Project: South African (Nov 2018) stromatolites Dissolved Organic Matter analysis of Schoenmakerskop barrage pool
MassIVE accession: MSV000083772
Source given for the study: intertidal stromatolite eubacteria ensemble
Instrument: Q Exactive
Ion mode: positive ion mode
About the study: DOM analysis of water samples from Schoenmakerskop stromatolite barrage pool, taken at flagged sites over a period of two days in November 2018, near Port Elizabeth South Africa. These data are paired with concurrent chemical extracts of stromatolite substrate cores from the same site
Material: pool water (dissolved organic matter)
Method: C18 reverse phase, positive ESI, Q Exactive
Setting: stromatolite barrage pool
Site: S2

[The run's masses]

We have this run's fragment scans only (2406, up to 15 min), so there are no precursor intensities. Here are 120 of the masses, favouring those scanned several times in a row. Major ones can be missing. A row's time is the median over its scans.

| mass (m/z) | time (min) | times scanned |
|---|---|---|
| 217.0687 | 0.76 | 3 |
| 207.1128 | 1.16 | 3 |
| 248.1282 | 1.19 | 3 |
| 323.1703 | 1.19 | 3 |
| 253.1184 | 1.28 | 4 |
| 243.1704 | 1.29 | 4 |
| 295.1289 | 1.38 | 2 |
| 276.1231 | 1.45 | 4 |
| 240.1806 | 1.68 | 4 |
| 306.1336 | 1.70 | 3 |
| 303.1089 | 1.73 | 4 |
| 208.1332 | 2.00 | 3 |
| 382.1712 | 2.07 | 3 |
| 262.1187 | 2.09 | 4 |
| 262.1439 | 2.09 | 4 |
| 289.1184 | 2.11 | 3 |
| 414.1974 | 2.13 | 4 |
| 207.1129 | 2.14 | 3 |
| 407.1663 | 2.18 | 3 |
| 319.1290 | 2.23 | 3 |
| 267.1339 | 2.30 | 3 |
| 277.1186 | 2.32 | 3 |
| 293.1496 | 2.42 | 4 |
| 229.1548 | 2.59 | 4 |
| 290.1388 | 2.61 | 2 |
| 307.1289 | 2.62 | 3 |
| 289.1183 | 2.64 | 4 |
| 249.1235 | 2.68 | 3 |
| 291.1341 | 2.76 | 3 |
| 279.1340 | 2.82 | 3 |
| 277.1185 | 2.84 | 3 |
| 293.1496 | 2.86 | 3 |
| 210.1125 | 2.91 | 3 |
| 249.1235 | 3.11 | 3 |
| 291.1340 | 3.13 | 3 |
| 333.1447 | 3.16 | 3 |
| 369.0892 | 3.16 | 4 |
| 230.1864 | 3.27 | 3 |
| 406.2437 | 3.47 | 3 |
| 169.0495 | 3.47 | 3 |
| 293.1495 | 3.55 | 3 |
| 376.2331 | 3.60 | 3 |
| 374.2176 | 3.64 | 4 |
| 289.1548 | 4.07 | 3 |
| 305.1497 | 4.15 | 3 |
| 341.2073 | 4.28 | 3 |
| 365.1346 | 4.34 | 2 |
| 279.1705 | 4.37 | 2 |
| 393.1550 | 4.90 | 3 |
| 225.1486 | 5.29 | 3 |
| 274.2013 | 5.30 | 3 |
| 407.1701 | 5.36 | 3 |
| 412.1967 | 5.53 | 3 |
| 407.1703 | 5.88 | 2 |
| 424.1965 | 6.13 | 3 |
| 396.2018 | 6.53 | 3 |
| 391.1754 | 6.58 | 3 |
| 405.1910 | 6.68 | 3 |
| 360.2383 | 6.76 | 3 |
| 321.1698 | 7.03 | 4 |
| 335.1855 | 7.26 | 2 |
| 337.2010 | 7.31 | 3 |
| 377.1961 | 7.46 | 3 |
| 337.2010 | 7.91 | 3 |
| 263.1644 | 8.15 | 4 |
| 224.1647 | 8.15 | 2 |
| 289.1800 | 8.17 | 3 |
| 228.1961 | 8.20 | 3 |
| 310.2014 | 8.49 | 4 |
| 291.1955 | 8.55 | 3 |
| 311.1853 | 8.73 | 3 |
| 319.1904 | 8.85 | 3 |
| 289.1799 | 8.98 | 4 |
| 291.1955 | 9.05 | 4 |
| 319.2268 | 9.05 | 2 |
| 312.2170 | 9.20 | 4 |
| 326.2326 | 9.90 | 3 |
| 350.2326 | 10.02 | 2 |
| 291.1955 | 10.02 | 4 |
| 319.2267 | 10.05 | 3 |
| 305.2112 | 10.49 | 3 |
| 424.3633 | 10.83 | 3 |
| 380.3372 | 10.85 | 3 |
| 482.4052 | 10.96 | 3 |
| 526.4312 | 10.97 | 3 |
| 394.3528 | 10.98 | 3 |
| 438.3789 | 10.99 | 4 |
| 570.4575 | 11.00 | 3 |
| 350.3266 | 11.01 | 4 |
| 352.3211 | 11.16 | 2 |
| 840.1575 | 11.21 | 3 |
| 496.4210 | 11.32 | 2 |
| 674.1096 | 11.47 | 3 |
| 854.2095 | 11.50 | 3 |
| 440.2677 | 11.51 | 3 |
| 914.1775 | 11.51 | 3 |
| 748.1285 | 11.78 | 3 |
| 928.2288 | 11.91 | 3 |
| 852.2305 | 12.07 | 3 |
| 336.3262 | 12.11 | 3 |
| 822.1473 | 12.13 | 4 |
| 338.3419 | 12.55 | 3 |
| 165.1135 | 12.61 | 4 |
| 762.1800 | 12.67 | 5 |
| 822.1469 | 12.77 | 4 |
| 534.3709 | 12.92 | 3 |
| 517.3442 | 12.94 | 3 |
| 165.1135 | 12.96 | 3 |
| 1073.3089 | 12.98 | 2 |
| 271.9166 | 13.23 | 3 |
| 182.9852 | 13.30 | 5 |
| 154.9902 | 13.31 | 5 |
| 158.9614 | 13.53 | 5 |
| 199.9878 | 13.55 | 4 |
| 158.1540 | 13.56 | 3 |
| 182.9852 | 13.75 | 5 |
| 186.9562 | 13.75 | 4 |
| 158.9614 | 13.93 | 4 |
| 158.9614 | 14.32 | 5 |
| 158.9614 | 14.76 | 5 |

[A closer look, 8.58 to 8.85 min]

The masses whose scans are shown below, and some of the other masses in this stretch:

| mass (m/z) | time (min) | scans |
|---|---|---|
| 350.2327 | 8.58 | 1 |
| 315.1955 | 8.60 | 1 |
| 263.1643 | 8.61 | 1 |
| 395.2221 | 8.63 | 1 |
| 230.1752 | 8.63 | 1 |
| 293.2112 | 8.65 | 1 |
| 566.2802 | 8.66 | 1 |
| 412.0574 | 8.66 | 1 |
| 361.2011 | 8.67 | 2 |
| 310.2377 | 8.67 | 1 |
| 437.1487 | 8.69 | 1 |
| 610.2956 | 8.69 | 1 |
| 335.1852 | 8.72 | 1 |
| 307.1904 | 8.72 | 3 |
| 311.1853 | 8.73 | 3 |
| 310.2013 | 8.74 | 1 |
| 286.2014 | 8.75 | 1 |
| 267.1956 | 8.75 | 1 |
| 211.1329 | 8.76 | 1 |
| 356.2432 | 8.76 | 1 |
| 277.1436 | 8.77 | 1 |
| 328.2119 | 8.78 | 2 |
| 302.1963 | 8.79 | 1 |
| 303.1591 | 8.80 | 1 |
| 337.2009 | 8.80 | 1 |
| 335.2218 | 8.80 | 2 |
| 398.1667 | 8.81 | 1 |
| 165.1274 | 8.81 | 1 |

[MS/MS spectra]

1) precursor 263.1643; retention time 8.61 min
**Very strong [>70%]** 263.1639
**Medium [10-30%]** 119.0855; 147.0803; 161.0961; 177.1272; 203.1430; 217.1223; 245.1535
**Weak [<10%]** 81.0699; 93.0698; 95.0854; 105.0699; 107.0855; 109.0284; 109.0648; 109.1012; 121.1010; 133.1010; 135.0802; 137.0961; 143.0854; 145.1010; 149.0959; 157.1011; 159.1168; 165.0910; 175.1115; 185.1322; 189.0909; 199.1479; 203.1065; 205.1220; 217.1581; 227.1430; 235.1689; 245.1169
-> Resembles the [M+H]+ spectrum of Eremofortin B (C=C(C)C1CC2(C)C(=CC1=O)C1OC1C(O)C2C, m/z 249.1485); the precursor differs by +CH2. That gives C16H22O3 ([M+H]+). The formula is firmer than the structure.
Annotated peaks:
  93.0698 = C7H9+
  95.0854 = C7H11+
  105.0699 = C8H9+
  107.0855 = C8H11+
  109.0648 = C7H9O+
  109.1012 = C8H13+
  119.0855 = C9H11+
  121.1010 = C9H13+
  133.1010 = C10H13+
  135.0802 = C9H11O+
  137.0961 = C9H13O+
  143.0854 = C11H11+
  145.1010 = C11H13+
  147.0803 = C10H11O+
  149.0959 = C10H13O+
  157.1011 = C12H13+
  159.1168 = C12H15+
  161.0961 = C11H13O+
  165.0910 = C10H13O2+ loss of C6H10O
  175.1115 = C12H15O+ loss of C4H8O2
  177.1272 = C12H17O+ loss of C4H6O2
  185.1322 = C14H17+ loss of C2H6O3
  189.0909 = C12H13O2+ loss of C4H10O
  199.1479 = C15H19+ loss of CH2O2 + H2O
  203.1065 = C13H15O2+ loss of C3H8O
  203.1430 = C14H19O+ loss of C2H4O2
  205.1220 = C13H17O2+ loss of C3H6O
  217.1581 = C15H21O+ loss of CH2O2
  227.1430 = C16H19O+ loss of 2 H2O
  235.1689 = C15H23O2+ loss of CO
  245.1535 = C16H21O2+ loss of H2O
  263.1639 = C16H23O3+ (precursor)

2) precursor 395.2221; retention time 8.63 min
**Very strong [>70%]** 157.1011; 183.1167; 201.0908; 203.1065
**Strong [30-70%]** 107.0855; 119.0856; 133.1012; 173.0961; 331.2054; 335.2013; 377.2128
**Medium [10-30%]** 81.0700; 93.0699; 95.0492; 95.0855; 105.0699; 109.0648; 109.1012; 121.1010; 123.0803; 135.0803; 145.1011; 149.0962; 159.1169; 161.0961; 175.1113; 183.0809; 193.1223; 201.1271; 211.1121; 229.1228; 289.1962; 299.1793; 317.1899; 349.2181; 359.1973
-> Composition C25H31O4+; not identified further. Estimated probability 0.99.
Annotated peaks:
  81.0700 = C6H9+
  93.0699 = C7H9+
  95.0492 = C6H7O+
  95.0855 = C7H11+
  105.0699 = C8H9+
  107.0855 = C8H11+
  109.0648 = C7H9O+
  109.1012 = C8H13+
  119.0856 = C9H11+
  121.1010 = C9H13+
  123.0803 = C8H11O+
  133.1012 = C10H13+
  135.0803 = C9H11O+
  145.1011 = C11H13+
  149.0962 = C10H13O+
  157.1011 = C12H13+
  159.1169 = C12H15+
  161.0961 = C11H13O+
  173.0961 = C12H13O+
  175.1113 = C12H15O+
  183.0809 = C13H11O+
  183.1167 = C14H15+
  193.1223 = C12H17O2+
  201.0908 = C13H13O2+
  201.1271 = C14H17O+
  203.1065 = C13H15O2+
  211.1121 = C15H15O+
  229.1228 = C15H17O2+
  299.1793 = C23H23+
  317.1899 = C23H25O+ loss of C2H6O3
  331.2054 = C24H27O+ loss of CH2O2 + H2O
  335.2013 = C23H27O2+ loss of C2H4O2

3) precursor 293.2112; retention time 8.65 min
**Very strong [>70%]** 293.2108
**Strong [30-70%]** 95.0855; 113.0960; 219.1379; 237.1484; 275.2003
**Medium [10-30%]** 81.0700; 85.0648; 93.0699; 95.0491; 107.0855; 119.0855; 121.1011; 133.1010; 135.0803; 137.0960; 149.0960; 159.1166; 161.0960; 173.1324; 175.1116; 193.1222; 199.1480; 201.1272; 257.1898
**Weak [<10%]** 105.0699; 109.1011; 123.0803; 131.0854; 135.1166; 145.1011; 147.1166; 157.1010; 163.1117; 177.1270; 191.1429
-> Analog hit: 7-methylidene-10-oxo-4-propan-2-ylundec-5-enoic acid | C=C(C=CC(CCC(=O)O)C(C)C)CCC(C)=O | [M+H-H2O]+ | delta +58.0419 | +C3H6O. That gives C18H29O3+. The scaffold is a hypothesis.
Annotated peaks:
  81.0700 = C6H9+
  85.0648 = C5H9O+
  93.0699 = C7H9+
  95.0491 = C6H7O+
  95.0855 = C7H11+
  105.0699 = C8H9+
  107.0855 = C8H11+
  109.1011 = C8H13+
  113.0960 = C7H13O+
  119.0855 = C9H11+
  121.1011 = C9H13+
  123.0803 = C8H11O+
  131.0854 = C10H11+
  133.1010 = C10H13+
  135.1166 = C10H15+
  137.0960 = C9H13O+
  147.1166 = C11H15+
  149.0960 = C10H13O+
  157.1010 = C12H13+
  159.1166 = C12H15+
  161.0960 = C11H13O+
  163.1117 = C11H15O+
  173.1324 = C13H17+
  175.1116 = C12H15O+
  177.1270 = C12H17O+
  191.1429 = C13H19O+
  199.1480 = C15H19+
  219.1379 = C14H19O2+ loss of C4H10O
  237.1484 = C14H21O3+ loss of C4H8
  257.1898 = C18H25O+ loss of 2 H2O
  275.2003 = C18H27O2+ loss of H2O
  293.2108 = C18H29O3+ (precursor)

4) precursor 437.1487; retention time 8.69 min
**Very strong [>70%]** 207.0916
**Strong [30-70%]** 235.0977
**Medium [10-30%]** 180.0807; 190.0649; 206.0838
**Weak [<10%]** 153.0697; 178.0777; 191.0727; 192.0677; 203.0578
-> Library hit: Losartan carboxylic acid; C22H21ClN6O2; [M+H]+; CCCCc1nc(Cl)c(C(=O)O)n1Cc1ccc(-c2ccccc2-c2nn[nH]n2)cc1.
Annotated peaks:
  153.0697 = C12H9+
  180.0807 = C13H10N+
  190.0649 = C14H8N+
  203.0578 = C8H12ClN2O2+ from *n1c(CCCC)nc(Cl)c1C(=O)O
  206.0838 = C14H10N2+•
  207.0916 = C14H11N2+
  235.0977 = C14H11N4+ from *Cc1ccc(-c2ccccc2-c2nn[nH]n2)cc1

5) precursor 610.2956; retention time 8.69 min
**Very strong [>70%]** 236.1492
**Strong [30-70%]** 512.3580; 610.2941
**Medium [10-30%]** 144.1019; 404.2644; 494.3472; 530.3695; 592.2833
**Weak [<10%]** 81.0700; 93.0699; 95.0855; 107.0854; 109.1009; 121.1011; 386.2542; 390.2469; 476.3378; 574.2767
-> Precursor loses H2O to 592.2833. Small ions: 144.1019 C7H14NO2+.

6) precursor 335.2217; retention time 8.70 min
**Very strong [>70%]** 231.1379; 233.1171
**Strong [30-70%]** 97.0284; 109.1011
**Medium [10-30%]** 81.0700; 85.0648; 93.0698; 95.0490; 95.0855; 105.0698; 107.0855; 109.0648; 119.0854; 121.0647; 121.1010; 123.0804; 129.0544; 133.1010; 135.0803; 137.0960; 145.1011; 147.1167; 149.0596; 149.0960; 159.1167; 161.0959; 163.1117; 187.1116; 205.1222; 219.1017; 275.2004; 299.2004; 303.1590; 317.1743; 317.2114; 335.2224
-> Composition C20H31O4+; not identified further. Estimated probability 1.00.
Annotated peaks:
  81.0700 = C6H9+
  85.0648 = C5H9O+
  93.0698 = C7H9+
  95.0490 = C6H7O+
  95.0855 = C7H11+
  97.0284 = C5H5O2+
  105.0698 = C8H9+
  107.0855 = C8H11+
  109.0648 = C7H9O+
  109.1011 = C8H13+
  119.0854 = C9H11+
  121.0647 = C8H9O+
  121.1010 = C9H13+
  123.0804 = C8H11O+
  129.0544 = C6H9O3+
  133.1010 = C10H13+
  135.0803 = C9H11O+
  137.0960 = C9H13O+
  145.1011 = C11H13+
  147.1167 = C11H15+
  149.0596 = C9H9O2+
  149.0960 = C10H13O+
  159.1167 = C12H15+
  161.0959 = C11H13O+
  163.1117 = C11H15O+
  187.1116 = C13H15O+
  205.1222 = C13H17O2+
  219.1017 = C13H15O3+
  231.1379 = C15H19O2+
  233.1171 = C14H17O3+
  275.2004 = C18H27O2+ loss of C2H4O2
  299.2004 = C20H27O2+ loss of 2 H2O
  317.2114 = C20H29O3+ loss of H2O
  335.2224 = C20H31O4+ (precursor)

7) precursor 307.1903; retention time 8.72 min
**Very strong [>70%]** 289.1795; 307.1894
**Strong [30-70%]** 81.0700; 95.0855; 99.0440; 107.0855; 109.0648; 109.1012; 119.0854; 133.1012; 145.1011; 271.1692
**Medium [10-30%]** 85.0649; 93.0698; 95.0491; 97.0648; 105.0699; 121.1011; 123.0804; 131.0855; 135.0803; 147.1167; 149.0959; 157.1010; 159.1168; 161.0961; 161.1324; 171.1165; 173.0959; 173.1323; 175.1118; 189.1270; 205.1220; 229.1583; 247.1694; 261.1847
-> Level 3: related to the [M+H-2H2O]+ ion of Dihydroartemisinin, CC1CCC2C(C)C(O)OC3OC4(C)CCC1C32OO4, with +C3H6O (+58.0419 Da). That gives C18H27O4+. The scaffold is a hypothesis.
Annotated peaks:
  81.0700 = C6H9+
  93.0698 = C7H9+
  95.0491 = C6H7O+
  95.0855 = C7H11+
  97.0648 = C6H9O+
  105.0699 = C8H9+
  107.0855 = C8H11+
  109.0648 = C7H9O+
  119.0854 = C9H11+
  121.1011 = C9H13+
  123.0804 = C8H11O+
  131.0855 = C10H11+
  133.1012 = C10H13+
  135.0803 = C9H11O+
  145.1011 = C11H13+
  147.1167 = C11H15+
  149.0959 = C10H13O+
  157.1010 = C12H13+
  161.0961 = C11H13O+
  161.1324 = C12H17+
  171.1165 = C13H15+
  173.0959 = C12H13O+
  175.1118 = C12H15O+
  189.1270 = C13H17O+
  205.1220 = C13H17O2+
  229.1583 = C16H21O+ loss of C2H6O3
  247.1694 = C16H23O2+ loss of C2H4O2
  261.1847 = C17H25O2+ loss of CH2O2
  271.1692 = C18H23O2+ loss of 2 H2O
  289.1795 = C18H25O3+ loss of H2O
  307.1894 = C18H27O4+ (precursor)

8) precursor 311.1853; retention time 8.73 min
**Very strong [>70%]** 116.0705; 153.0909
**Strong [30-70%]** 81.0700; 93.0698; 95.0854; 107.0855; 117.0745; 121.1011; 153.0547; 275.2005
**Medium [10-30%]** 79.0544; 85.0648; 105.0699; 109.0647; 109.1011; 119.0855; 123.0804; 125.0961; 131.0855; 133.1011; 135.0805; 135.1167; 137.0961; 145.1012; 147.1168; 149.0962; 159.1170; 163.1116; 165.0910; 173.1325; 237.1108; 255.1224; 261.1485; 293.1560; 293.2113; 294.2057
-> Composition C17H27O5+; not identified further. Estimated probability 0.98.
Annotated peaks:
  79.0544 = C6H7+
  81.0700 = C6H9+
  85.0648 = C5H9O+
  93.0698 = C7H9+
  95.0854 = C7H11+
  105.0699 = C8H9+
  107.0855 = C8H11+
  109.0647 = C7H9O+
  109.1011 = C8H13+
  119.0855 = C9H11+
  121.1011 = C9H13+
  123.0804 = C8H11O+
  125.0961 = C8H13O+
  131.0855 = C10H11+
  133.1011 = C10H13+
  135.0805 = C9H11O+
  135.1167 = C10H15+
  137.0961 = C9H13O+
  145.1012 = C11H13+
  147.1168 = C11H15+
  149.0962 = C10H13O+
  153.0547 = C8H9O3+
  153.0909 = C9H13O2+
  159.1170 = C12H15+
  163.1116 = C11H15O+
  165.0910 = C10H13O2+
  173.1325 = C13H17+
  255.1224 = C13H19O5+ loss of C4H8
  261.1485 = C16H21O3+

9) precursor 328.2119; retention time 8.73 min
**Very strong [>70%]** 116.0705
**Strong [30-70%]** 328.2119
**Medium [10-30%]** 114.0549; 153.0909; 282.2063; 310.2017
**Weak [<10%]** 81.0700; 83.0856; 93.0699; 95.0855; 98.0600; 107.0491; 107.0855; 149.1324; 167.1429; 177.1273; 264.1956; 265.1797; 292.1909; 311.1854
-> Composition C17H30NO5+; not identified further. Estimated probability 1.00.
Annotated peaks:
  81.0700 = C6H9+
  93.0699 = C7H9+
  95.0855 = C7H11+
  107.0491 = C7H7O+
  107.0855 = C8H11+
  114.0549 = C5H8NO2+
  116.0705 = C5H10NO2+
  149.1324 = C11H17+
  153.0909 = C9H13O2+
  177.1273 = C12H17O+
  264.1956 = C16H26NO2+ loss of CH2O2 + H2O
  265.1797 = C16H25O3+ loss of CH5NO2
  282.2063 = C16H28NO3+ loss of CH2O2
  292.1909 = C17H26NO3+ loss of 2 H2O
  310.2017 = C17H28NO4+ loss of H2O
  311.1854 = C17H27O5+ loss of NH3
  328.2119 = C17H30NO5+ (precursor)

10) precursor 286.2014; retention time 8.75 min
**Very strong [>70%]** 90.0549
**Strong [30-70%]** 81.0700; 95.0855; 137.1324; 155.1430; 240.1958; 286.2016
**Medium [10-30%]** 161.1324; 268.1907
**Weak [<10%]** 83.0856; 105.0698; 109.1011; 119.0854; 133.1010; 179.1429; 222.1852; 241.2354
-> Composition C15H28NO4+; not identified further. Estimated probability 1.00. Likely class: Carboxylic acids and derivatives.
Annotated peaks:
  81.0700 = C6H9+
  83.0856 = C6H11+
  90.0549 = C3H8NO2+
  95.0855 = C7H11+
  109.1011 = C8H13+
  119.0854 = C9H11+
  137.1324 = C10H17+
  155.1430 = C10H19O+
  161.1324 = C12H17+
  179.1429 = C12H19O+
  222.1852 = C14H24NO+ loss of CH2O2 + H2O
  240.1958 = C14H26NO2+ loss of CH2O2
  268.1907 = C15H26NO3+ loss of H2O
  286.2016 = C15H28NO4+ (precursor)

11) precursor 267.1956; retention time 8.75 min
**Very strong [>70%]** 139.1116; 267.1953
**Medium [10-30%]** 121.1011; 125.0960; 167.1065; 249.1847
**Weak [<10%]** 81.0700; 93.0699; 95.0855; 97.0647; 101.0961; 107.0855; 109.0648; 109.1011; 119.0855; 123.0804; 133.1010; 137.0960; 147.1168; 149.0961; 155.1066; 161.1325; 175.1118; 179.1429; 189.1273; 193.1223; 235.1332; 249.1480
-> Composition C16H27O3+; not identified further. Estimated probability 0.96.
Annotated peaks:
  81.0700 = C6H9+
  93.0699 = C7H9+
  95.0855 = C7H11+
  101.0961 = C6H13O+
  107.0855 = C8H11+
  109.0648 = C7H9O+
  109.1011 = C8H13+
  119.0855 = C9H11+
  121.1011 = C9H13+
  125.0960 = C8H13O+
  139.1116 = C9H15O+
  149.0961 = C10H13O+
  155.1066 = C9H15O2+
  161.1325 = C12H17+
  167.1065 = C10H15O2+
  179.1429 = C12H19O+ loss of C4H8O2
  193.1223 = C12H17O2+ loss of C4H10O
  249.1847 = C16H25O2+ loss of H2O
  267.1953 = C16H27O3+ (precursor)

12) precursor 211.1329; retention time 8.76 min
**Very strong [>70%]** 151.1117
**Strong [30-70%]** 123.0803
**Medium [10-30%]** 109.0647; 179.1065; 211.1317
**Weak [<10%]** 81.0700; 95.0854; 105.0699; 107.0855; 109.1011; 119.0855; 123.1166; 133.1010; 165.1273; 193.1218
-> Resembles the [M+H]+ spectrum of Methyl jasmonate (CCC=CCC1C(=O)CCC1CC(=O)OC, m/z 225.1485); the precursor differs by -CH2. That gives C12H18O3 ([M+H]+). The scaffold is a hypothesis.
Annotated peaks:
  81.0700 = C6H9+
  95.0854 = C7H11+
  105.0699 = C8H9+
  107.0855 = C8H11+
  109.0647 = C7H9O+
  109.1011 = C8H13+
  119.0855 = C9H11+ loss of C3H8O3
  123.0803 = C8H11O+ loss of C4H8O2
  123.1166 = C9H15+ loss of C3H4O3
  133.1010 = C10H13+ loss of C2H6O3
  151.1117 = C10H15O+ loss of C2H4O2
  165.1273 = C11H17O+ loss of CH2O2
  179.1065 = C11H15O2+ loss of CH4O
  193.1218 = C12H17O2+ loss of H2O
  211.1317 = C12H19O3+ (precursor)

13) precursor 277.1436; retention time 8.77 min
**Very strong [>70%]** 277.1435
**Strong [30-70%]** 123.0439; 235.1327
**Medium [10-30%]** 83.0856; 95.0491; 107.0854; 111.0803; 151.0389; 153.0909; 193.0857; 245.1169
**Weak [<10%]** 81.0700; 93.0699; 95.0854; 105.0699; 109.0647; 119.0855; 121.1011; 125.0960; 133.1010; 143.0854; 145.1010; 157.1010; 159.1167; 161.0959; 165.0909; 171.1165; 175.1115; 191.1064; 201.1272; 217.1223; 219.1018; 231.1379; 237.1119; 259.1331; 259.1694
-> Composition C16H21O4+; not identified further. Estimated probability 0.99.
Annotated peaks:
  81.0700 = C6H9+
  83.0856 = C6H11+
  93.0699 = C7H9+
  95.0491 = C6H7O+
  95.0854 = C7H11+
  105.0699 = C8H9+
  107.0854 = C8H11+
  109.0647 = C7H9O+
  111.0803 = C7H11O+
  119.0855 = C9H11+
  121.1011 = C9H13+
  123.0439 = C7H7O2+
  125.0960 = C8H13O+
  133.1010 = C10H13+
  143.0854 = C11H11+
  145.1010 = C11H13+
  151.0389 = C8H7O3+
  153.0909 = C9H13O2+
  157.1010 = C12H13+
  159.1167 = C12H15+
  161.0959 = C11H13O+
  165.0909 = C10H13O2+
  171.1165 = C13H15+
  175.1115 = C12H15O+
  191.1064 = C12H15O2+ loss of C4H6O2
  193.0857 = C11H13O3+ loss of C5H8O
  201.1272 = C14H17O+ loss of C2H4O3
  217.1223 = C14H17O2+ loss of C2H4O2
  219.1018 = C13H15O3+ loss of C3H6O
  231.1379 = C15H19O2+ loss of CH2O2
  235.1327 = C14H19O3+ loss of C2H2O
  237.1119 = C13H17O4+ loss of C3H4
  245.1169 = C15H17O3+ loss of CH4O
  259.1331 = C16H19O3+ loss of H2O
  277.1435 = C16H21O4+ (precursor)

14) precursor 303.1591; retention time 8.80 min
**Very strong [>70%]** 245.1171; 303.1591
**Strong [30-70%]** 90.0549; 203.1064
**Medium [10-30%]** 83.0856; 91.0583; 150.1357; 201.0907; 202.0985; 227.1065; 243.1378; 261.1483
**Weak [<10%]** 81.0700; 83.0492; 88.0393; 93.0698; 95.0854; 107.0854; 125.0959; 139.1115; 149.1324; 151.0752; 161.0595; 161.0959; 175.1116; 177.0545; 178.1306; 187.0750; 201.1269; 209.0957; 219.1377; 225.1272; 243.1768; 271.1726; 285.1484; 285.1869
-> Composition C18H23O4+; not identified further. Estimated probability 1.00.
Annotated peaks:
  81.0700 = C6H9+
  83.0492 = C5H7O+
  83.0856 = C6H11+
  93.0698 = C7H9+
  95.0854 = C7H11+
  107.0854 = C8H11+
  125.0959 = C8H13O+
  139.1115 = C9H15O+
  149.1324 = C11H17+
  151.0752 = C9H11O2+
  161.0595 = C10H9O2+
  161.0959 = C11H13O+
  175.1116 = C12H15O+
  177.0545 = C10H9O3+
  187.0750 = C12H11O2+
  201.0907 = C13H13O2+
  201.1269 = C14H17O+
  202.0985 = C13H14O2+•
  203.1064 = C13H15O2+
  209.0957 = C15H13O+
  219.1377 = C14H19O2+ loss of C4H4O2
  225.1272 = C16H17O+ loss of C2H6O3
  227.1065 = C15H15O2+ loss of C3H8O2
  243.1378 = C16H19O2+ loss of C2H4O2
  245.1171 = C15H17O3+ loss of C3H6O
  261.1483 = C16H21O3+ loss of C2H2O
  285.1484 = C18H21O3+ loss of H2O
  303.1591 = C18H23O4+ (precursor)

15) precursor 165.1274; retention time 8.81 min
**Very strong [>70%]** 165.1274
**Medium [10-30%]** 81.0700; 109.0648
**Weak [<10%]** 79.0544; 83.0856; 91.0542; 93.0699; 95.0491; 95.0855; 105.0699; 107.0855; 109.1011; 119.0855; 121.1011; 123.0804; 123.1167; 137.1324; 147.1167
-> Composition C11H17O+; not identified further. Estimated probability 1.00.
Annotated peaks:
  79.0544 = C6H7+ loss of C5H10O
  81.0700 = C6H9+ loss of C5H8O
  83.0856 = C6H11+ loss of C5H6O
  91.0542 = C7H7+ loss of C4H10O
  93.0699 = C7H9+ loss of C4H8O
  95.0491 = C6H7O+ loss of C5H10
  95.0855 = C7H11+ loss of C4H6O
  105.0699 = C8H9+ loss of C3H8O
  107.0855 = C8H11+ loss of C3H6O
  109.0648 = C7H9O+ loss of C4H8
  119.0855 = C9H11+ loss of C2H6O
  121.1011 = C9H13+ loss of C2H4O
  123.0804 = C8H11O+ loss of C3H6
  123.1167 = C9H15+ loss of C2H2O
  137.1324 = C10H17+ loss of CO
  147.1167 = C11H15+ loss of H2O
  165.1274 = C11H17O+ (precursor)

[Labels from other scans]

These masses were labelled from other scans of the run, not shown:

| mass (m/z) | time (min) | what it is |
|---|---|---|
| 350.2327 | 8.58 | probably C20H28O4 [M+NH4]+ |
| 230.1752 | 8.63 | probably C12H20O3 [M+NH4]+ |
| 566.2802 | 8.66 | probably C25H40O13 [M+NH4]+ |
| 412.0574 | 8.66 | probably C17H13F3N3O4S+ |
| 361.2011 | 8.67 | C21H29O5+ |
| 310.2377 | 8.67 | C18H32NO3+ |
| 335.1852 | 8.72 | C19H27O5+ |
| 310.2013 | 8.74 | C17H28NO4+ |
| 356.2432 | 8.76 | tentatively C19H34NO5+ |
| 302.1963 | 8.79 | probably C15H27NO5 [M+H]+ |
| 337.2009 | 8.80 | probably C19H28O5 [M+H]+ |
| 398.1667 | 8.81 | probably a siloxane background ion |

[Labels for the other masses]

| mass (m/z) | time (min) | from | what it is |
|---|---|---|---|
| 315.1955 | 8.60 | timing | probably [M+H-H2O]+ of the molecule that gives 350.2327 (C20H28O4) |
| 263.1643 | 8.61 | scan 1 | probably C16H22O3 [M+H]+ |
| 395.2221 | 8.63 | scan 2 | C25H31O4+ |
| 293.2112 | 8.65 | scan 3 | C18H29O3+ |
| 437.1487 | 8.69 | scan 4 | putatively Losartan carboxylic acid, C22H21ClN6O2 [M+H]+ |
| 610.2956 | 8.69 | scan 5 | unlabelled |
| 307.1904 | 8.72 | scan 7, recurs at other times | C18H27O4+ (perhaps background, or a peak's tail) |
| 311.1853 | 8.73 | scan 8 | C17H27O5+ |
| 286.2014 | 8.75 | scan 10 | C15H28NO4+ |
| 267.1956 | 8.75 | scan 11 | C16H27O3+ |
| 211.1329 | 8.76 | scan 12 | probably C12H18O3 [M+H]+ |
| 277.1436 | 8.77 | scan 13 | C16H21O4+ |
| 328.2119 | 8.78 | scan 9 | C17H30NO5+ |
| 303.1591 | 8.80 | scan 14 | C18H23O4+ |
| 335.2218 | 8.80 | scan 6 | C20H31O4+ |
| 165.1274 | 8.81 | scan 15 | C11H17O+ |

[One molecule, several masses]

- At 8.58 min, 2 masses probably come from one molecule, C20H28O4: 350.2327 [M+NH4]+ and 315.1955 [M+H-H2O]+.